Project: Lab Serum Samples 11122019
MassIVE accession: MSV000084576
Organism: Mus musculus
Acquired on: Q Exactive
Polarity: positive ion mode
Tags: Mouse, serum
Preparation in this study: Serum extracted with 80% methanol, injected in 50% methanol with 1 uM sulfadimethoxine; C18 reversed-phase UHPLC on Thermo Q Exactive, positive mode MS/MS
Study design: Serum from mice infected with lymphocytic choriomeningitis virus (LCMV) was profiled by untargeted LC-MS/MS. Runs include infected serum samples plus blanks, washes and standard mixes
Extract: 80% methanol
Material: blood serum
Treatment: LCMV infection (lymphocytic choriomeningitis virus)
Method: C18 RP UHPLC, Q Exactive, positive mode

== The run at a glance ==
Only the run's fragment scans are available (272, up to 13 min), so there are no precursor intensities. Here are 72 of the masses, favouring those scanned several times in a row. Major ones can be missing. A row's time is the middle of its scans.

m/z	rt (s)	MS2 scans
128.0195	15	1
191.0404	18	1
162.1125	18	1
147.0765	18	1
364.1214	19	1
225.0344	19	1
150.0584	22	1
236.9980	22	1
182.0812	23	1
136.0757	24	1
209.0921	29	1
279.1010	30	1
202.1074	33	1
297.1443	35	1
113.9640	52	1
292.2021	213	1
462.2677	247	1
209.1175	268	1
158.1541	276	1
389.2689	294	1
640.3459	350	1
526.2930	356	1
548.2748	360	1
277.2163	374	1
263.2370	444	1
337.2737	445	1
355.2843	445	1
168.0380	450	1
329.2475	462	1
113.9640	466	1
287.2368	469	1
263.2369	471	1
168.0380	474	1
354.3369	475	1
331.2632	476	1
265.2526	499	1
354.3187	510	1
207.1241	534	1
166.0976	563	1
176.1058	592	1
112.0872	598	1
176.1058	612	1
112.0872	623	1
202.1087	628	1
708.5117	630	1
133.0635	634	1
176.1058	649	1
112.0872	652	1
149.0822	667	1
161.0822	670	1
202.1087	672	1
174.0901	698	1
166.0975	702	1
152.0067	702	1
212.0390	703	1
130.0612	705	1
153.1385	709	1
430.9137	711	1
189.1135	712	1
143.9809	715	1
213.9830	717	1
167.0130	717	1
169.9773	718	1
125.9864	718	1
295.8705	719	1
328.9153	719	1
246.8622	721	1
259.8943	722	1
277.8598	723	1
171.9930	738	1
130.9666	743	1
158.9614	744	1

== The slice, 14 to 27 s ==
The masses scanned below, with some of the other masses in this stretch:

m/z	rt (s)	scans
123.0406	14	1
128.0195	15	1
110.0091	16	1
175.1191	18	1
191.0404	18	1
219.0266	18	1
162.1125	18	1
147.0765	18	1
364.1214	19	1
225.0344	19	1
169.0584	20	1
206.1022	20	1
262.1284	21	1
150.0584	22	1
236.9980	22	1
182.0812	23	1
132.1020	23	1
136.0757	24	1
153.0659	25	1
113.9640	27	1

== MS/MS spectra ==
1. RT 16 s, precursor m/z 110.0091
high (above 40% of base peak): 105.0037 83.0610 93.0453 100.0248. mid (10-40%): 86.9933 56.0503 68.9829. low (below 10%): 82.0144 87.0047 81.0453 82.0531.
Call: Probably not a sample metabolite as such: magnesium adduct ion, MgC3H4NO2+. Estimated probability 0.80.

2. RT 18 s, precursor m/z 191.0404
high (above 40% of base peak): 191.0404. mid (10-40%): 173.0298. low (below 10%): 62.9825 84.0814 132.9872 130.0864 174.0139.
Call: Precursor loses H2O to 173.0298.

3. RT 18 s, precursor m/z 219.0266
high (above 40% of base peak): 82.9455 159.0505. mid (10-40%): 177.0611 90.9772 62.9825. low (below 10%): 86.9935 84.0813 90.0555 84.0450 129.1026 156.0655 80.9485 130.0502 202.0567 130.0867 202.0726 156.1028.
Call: By mass alone: 90.0555 C3H8NO2+, 84.0450 C4H6NO+.

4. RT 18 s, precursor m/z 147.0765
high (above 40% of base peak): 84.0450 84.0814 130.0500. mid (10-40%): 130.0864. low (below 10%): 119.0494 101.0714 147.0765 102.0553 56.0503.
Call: [M+H]+ of C5H10N2O3: Glutamine, NC(=O)CCC(N)C(=O)O. Estimated probability 0.93. Class: Carboxylic acids and derivatives.
Fragment ions: m/z 147.0765 C5H11N2O3+ (precursor); m/z 130.0500 C5H8NO3+; m/z 101.0714 C4H9N2O+; m/z 84.0450 C4H6NO+
Ranked candidates for C5H10N2O3 [M+H]+: 0.93 Glutamine, NC(=O)CCC(N)C(=O)O; 0.07 other

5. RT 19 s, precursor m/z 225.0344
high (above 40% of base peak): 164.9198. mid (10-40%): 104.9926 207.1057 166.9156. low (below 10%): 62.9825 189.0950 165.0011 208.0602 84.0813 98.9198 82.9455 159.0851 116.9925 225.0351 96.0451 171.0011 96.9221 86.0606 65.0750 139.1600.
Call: Likely inorganic or metal-containing ion. This scan alone may not settle the call. Estimated probability 0.78.

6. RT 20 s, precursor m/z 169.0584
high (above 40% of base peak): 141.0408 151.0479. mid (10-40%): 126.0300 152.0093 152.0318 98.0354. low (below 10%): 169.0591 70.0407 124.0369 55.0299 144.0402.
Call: Comes out with scan 4, and together they fit one molecule, C5H10N2O3, as [M+H]+ there and [M+Na]+ here. [M+Na]+ of C5H10N2O3, probably Glutamine, NC(=O)CCC(N)C(=O)O. Estimated probability 0.85. Class: Carboxylic acids and derivatives.
Fragment ions: m/z 169.0591 C5H10N2NaO3+ (precursor); m/z 152.0318 C5H7NNaO3+; m/z 151.0479 C5H8N2NaO2+
Ranked candidates for C5H10N2O3 [M+Na]+: 0.85 Glutamine, NC(=O)CCC(N)C(=O)O; 0.15 other

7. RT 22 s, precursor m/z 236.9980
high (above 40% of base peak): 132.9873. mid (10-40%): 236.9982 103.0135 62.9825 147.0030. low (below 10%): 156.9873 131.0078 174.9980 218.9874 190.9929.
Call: Likely inorganic or metal-containing ion. This scan alone may not settle the call. Estimated probability 0.78.

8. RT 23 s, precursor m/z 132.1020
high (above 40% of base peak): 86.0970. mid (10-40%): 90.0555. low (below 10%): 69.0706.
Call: [M+H]+ of C6H13NO2; a weak lead is Leucine, CC(C)CC(N)C(=O)O or something close to it. Estimated probability 0.55. Class: Carboxylic acids and derivatives.
Fragment ions: m/z 90.0555 C3H8NO2+; m/z 86.0970 C5H12N+

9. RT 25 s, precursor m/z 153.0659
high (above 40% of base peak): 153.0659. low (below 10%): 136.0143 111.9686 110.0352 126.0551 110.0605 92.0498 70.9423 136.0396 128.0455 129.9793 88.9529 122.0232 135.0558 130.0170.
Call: Composition C7H9N2O2+; not identified further.

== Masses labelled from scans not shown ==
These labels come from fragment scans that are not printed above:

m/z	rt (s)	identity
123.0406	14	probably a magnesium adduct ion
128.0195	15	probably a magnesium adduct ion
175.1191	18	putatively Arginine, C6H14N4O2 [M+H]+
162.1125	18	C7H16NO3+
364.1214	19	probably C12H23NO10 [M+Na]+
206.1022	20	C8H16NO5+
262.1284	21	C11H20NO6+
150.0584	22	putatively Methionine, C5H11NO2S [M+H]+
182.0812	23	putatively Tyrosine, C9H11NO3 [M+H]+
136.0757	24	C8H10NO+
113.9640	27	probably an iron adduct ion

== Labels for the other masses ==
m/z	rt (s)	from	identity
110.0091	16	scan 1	probably a magnesium adduct ion
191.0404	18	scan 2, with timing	probably [M+2Na-H]+ of the molecule that gives 147.0765 (Glutamine)
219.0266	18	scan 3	unassigned
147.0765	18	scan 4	Glutamine, C5H10N2O3 [M+H]+
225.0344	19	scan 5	probably an inorganic or metal-containing ion
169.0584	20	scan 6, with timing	probably [M+Na]+ of the molecule that gives 147.0765 (Glutamine)
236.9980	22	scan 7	probably an inorganic or metal-containing ion
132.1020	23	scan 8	tentatively Leucine or an isomer, C6H13NO2 [M+H]+
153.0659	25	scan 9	probably C7H9N2O2+

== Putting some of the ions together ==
- At 18 s, 3 masses probably come from one molecule, Glutamine (C5H10N2O3): 147.0765 [M+H]+, 169.0584 [M+Na]+ and 191.0404 [M+2Na-H]+.